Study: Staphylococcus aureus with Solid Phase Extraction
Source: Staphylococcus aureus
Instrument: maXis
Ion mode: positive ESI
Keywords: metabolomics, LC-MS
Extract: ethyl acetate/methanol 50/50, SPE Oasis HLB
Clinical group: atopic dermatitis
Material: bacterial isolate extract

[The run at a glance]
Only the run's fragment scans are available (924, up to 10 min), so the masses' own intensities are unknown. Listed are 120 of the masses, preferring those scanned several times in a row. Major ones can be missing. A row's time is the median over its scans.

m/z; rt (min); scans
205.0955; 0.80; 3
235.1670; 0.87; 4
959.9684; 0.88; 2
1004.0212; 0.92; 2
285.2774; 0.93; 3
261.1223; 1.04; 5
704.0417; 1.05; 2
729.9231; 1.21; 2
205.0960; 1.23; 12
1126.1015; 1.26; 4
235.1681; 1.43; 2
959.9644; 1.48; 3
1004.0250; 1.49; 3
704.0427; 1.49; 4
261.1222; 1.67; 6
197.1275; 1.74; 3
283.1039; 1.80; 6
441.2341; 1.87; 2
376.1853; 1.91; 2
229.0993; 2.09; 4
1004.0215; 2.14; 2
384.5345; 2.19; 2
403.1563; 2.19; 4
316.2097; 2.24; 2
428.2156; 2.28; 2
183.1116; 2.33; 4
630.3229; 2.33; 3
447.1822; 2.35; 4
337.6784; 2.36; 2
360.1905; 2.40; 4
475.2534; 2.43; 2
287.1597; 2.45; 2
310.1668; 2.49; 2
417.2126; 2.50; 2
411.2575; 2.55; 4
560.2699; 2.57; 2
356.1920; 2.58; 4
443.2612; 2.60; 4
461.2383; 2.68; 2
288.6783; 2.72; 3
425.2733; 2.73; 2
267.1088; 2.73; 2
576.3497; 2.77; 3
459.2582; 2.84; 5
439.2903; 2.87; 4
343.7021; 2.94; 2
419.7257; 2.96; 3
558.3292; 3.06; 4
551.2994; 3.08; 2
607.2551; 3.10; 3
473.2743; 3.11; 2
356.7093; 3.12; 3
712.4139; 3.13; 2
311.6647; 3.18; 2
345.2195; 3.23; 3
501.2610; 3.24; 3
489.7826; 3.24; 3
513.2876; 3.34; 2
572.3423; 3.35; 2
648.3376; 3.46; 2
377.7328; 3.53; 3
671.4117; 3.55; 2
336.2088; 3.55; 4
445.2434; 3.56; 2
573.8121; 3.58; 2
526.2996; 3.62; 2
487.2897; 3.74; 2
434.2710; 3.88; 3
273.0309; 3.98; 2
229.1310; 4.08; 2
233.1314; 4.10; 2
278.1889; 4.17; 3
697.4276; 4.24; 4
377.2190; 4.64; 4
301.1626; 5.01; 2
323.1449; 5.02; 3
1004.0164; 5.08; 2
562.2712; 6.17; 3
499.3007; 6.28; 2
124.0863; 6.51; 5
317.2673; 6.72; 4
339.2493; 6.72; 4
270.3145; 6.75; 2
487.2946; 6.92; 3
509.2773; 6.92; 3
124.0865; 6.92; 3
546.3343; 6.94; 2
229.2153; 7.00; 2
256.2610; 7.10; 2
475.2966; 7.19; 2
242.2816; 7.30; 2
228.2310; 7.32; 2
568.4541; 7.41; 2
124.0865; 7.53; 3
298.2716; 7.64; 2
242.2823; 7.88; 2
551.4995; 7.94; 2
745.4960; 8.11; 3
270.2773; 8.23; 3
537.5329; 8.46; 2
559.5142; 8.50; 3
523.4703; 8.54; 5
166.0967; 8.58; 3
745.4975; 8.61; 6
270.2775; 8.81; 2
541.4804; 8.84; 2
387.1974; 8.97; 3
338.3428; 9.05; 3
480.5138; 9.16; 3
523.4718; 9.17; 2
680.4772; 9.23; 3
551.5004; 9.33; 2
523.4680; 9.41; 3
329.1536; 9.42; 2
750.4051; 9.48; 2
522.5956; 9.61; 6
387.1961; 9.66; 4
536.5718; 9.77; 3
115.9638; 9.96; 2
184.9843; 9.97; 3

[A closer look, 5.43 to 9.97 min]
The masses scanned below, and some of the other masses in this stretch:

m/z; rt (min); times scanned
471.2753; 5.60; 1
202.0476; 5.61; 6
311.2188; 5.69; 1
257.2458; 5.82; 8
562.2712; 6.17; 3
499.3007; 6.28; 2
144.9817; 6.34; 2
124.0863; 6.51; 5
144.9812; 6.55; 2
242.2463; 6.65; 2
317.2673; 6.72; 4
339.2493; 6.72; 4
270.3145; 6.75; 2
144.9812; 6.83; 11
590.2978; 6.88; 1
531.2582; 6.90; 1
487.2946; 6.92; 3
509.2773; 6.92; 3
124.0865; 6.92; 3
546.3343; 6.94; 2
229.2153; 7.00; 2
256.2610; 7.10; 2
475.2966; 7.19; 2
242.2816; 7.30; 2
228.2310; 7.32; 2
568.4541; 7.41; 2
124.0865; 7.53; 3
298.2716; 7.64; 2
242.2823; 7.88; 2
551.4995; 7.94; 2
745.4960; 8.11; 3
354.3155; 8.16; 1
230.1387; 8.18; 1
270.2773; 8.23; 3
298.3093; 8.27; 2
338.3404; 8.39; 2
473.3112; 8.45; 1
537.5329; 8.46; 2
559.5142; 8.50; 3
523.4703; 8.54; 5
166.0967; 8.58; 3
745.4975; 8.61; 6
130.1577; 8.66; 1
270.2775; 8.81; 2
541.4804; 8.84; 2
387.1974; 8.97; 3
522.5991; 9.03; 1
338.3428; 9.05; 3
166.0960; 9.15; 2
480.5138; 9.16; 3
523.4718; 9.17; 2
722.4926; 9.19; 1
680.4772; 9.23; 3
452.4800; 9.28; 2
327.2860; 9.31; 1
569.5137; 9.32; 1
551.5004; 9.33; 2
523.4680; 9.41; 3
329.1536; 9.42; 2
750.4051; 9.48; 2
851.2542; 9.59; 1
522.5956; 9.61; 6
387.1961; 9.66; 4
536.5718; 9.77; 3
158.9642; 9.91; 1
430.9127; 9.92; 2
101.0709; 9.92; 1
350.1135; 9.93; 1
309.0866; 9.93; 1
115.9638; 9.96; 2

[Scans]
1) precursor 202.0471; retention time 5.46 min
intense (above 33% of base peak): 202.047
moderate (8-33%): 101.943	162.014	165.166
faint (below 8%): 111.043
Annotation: Tentative composition C9H9NNaO3+.

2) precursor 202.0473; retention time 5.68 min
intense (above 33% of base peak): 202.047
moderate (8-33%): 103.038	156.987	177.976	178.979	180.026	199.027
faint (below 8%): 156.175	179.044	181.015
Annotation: Not annotated.

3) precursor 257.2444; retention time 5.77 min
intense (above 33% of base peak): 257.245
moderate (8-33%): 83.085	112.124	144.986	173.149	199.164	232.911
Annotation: Tentative composition C16H33O2+. A better scan would help confirm this.

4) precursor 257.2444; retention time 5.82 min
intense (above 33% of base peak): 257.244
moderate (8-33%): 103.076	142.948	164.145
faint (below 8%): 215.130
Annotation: Tentative composition C16H33O2+. A better scan would help confirm this.

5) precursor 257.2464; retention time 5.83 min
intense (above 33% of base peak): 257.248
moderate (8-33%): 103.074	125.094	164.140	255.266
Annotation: Tentative composition C16H33O2+.

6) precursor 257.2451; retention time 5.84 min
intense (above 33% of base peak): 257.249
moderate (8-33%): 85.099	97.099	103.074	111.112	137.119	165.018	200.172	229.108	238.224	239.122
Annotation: Tentative composition C16H33O2+. A better scan would help confirm this.

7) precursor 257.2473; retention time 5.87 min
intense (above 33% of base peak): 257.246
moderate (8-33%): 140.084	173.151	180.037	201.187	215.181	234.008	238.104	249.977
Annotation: Tentative composition C16H33O2+. A better scan would help confirm this.

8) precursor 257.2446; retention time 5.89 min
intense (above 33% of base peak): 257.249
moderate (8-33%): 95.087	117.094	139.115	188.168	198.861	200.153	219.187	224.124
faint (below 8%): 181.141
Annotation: Tentative composition C16H33O2+. A better scan would help confirm this.

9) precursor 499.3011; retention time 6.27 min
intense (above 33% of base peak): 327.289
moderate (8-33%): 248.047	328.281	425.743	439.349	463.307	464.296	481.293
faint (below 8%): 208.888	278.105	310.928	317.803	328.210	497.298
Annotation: Tentatively the lipid LPG 17:0 (C23H47O9P, [M+H]+).
Annotated peaks:
  327.289 C20H39O3+
  481.293 C23H46O8P+

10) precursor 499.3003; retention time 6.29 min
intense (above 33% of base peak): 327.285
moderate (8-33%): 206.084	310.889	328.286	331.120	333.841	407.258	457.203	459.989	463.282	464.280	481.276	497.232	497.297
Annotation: Tentatively the lipid LPG 17:0 (C23H47O9P, [M+H]+).
Annotated peaks:
  327.285 C20H39O3+
  463.282 C23H44O7P+

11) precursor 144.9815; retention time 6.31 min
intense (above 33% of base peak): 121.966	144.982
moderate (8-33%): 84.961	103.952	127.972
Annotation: Tentative composition C5H2N2NaS+. A better scan would help confirm this.

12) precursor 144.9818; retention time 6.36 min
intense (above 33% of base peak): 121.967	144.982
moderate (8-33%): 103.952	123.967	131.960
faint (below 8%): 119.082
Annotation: Tentative composition C5H2N2NaS+. A better scan would help confirm this. Some main peaks are unassigned, so the spectrum may be mixed.

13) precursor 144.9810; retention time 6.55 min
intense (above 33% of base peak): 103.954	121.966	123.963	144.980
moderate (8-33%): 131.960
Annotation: Likely inorganic or metal-containing ion.

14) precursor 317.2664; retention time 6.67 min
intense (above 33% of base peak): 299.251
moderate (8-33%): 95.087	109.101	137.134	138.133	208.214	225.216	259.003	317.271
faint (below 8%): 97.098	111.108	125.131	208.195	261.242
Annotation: Composition C18H37O4+; not identified further. A better scan would help confirm this. Some main peaks are unassigned, so the spectrum may be mixed.

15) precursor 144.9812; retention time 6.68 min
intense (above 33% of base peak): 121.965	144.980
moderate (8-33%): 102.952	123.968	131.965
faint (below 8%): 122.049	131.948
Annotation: Likely inorganic or metal-containing ion.

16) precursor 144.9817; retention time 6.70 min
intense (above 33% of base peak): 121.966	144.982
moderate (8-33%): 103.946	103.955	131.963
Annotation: Likely inorganic or metal-containing ion.

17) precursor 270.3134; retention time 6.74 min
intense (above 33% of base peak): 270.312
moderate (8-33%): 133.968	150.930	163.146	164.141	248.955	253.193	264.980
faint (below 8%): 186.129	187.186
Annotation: Tentative composition C18H40N+. A better scan would help confirm this.

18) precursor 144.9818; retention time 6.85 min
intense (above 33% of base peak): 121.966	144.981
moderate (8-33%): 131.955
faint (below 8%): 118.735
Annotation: Tentative composition C5H2N2NaS+. A better scan would help confirm this. Some main peaks are unassigned, so the spectrum may be mixed.

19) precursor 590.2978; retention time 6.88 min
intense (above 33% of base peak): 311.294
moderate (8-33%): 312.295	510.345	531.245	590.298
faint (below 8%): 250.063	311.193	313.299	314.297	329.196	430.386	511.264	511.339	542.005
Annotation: Tentative composition C25H52NO10S2+.
Annotated peaks:
  311.294 C20H39O2+
  510.345 C25H52NO7S+
  590.298 C25H52NO10S2+ (precursor)
Chance of each structure for C25H52NO10S2 [M]+:
  CCCCCCCCCCCCCCCCCC(=O)OCC[N+](C)(CCOS(=O)(=O)O)CCOS(=O)(=O)O (in silico): 0.16
  something else: 0.84

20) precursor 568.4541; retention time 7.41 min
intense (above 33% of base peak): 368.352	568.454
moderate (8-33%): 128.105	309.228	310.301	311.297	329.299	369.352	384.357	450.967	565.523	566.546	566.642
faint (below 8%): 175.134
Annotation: Tentative composition C33H62NO6+. A better scan would help confirm this.

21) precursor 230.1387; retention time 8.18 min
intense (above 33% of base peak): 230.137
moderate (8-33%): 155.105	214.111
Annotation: Tentative composition C12H16N5+. Another ion of the same compound would help confirm this.

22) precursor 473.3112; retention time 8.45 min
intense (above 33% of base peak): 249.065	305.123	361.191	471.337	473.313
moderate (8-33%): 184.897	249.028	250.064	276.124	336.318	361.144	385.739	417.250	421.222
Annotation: Tentative composition C29H46O3P+. A better scan would help confirm this.

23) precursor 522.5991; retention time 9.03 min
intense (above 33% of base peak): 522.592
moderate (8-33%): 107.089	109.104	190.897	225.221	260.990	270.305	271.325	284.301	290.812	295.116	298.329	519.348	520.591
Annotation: Tentative composition C36H76N+. A better scan would help confirm this. Some main peaks are unassigned, so the spectrum may be mixed.

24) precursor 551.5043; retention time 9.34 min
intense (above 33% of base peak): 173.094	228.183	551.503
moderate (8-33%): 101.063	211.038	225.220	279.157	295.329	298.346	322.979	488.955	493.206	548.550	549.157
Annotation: Tentative composition C35H67O4+. Another ion of the same compound would help confirm this.

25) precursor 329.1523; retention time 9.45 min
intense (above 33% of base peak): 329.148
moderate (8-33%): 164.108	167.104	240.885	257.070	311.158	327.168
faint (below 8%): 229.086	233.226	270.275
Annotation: Tentative composition C15H25N2O4S+. A better scan would help confirm this.

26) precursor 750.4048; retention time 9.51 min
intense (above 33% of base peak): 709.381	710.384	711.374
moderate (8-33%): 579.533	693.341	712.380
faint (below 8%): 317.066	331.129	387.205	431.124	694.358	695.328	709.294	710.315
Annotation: Ranked ion formulas (unconfirmed): C39H60NO13+, score 0.11.

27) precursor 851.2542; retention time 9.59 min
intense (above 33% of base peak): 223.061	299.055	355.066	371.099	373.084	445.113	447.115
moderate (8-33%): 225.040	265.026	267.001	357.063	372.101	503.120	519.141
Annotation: Likely siloxane background ion. A better scan would help confirm this.

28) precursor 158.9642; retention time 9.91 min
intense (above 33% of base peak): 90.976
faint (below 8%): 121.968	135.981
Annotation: Likely salt cluster ion.

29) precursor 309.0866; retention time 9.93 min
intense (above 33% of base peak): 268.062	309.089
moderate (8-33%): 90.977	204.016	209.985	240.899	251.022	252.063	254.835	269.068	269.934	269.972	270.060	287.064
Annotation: Ranked ion formulas (unconfirmed): C17H13N2O4+, score 0.18.

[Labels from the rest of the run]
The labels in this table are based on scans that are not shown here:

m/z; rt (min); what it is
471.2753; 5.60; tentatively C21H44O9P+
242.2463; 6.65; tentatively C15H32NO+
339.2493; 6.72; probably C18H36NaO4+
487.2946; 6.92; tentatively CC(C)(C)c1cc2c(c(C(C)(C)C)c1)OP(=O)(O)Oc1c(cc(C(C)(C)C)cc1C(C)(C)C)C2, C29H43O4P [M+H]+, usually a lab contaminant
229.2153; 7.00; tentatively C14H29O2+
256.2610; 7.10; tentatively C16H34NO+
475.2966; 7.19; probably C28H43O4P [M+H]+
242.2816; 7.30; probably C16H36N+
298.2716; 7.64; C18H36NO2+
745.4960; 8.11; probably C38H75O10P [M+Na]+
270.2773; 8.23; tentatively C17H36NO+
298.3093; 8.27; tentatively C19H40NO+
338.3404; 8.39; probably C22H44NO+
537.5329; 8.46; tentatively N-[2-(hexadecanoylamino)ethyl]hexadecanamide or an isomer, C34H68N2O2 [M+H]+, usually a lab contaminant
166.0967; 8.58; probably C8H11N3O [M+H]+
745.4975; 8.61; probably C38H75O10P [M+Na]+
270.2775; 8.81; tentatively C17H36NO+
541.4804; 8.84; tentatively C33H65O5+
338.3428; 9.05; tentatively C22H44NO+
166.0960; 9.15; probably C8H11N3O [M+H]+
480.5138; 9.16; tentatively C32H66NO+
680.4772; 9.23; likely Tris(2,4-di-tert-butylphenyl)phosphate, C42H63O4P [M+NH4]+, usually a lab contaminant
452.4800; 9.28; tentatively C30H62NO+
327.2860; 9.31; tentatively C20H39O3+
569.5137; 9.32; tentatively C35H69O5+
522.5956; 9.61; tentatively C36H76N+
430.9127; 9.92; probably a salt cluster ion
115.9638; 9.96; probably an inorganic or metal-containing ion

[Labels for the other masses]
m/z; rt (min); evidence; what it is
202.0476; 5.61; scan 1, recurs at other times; tentatively C9H9NNaO3+ (perhaps background, or a peak's tail)
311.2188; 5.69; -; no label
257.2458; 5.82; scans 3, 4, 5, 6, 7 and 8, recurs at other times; tentatively C16H33O2+ (perhaps background, or a peak's tail)
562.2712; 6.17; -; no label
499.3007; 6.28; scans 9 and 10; tentatively LPG 17:0, C23H47O9P [M+H]+
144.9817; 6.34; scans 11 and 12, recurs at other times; tentatively C5H2N2NaS+ (perhaps background, or a peak's tail)
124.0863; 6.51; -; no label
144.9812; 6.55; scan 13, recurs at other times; probably an inorganic or metal-containing ion (perhaps background, or a peak's tail)
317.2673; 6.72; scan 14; probably C18H37O4+ (the spectrum may be mixed)
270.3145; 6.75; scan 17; tentatively C18H40N+
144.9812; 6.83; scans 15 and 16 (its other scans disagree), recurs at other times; probably an inorganic or metal-containing ion (perhaps background, or a peak's tail)
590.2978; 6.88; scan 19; tentatively C25H52NO10S2+
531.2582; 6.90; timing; probably [M+2Na-H]+ of the molecule that gives 487.2946 (C29H43O4P), usually a lab contaminant
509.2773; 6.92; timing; probably [M+Na]+ of the molecule that gives 487.2946 (C29H43O4P), usually a lab contaminant
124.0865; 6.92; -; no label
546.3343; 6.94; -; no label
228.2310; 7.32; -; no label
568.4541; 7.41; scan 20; tentatively C33H62NO6+
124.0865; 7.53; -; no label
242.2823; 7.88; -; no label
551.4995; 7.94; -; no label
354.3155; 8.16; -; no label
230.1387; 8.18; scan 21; tentatively C12H16N5+
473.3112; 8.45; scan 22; tentatively C29H46O3P+
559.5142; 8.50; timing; probably [M+Na]+ of the molecule that gives 537.5329 (tentatively N-[2-(hexadecanoylamino)ethyl]hexadecanamide or an isomer), usually a lab contaminant
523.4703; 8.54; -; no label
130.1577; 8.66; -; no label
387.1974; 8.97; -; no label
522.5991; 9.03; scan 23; tentatively C36H76N+ (the spectrum may be mixed)
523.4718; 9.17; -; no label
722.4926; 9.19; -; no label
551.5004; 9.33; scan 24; tentatively C35H67O4+
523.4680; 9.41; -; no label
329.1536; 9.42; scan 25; tentatively C15H25N2O4S+
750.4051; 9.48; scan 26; no label
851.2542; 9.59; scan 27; probably a siloxane background ion
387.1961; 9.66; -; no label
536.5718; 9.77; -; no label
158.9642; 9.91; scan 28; probably a salt cluster ion
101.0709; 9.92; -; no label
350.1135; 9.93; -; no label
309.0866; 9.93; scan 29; no label

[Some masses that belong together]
- At 6.92 min, 3 masses probably come from one molecule, tentatively CC(C)(C)c1cc2c(c(C(C)(C)C)c1)OP(=O)(O)Oc1c(cc(C(C)(C)C)cc1C(C)(C)C)C2 (C29H43O4P), usually a lab contaminant: 487.2946 [M+H]+, 509.2773 [M+Na]+ and 531.2582 [M+2Na-H]+.
- At 8.46 min, 2 masses probably come from one molecule, tentatively N-[2-(hexadecanoylamino)ethyl]hexadecanamide or an isomer (C34H68N2O2), usually a lab contaminant: 537.5329 [M+H]+ and 559.5142 [M+Na]+.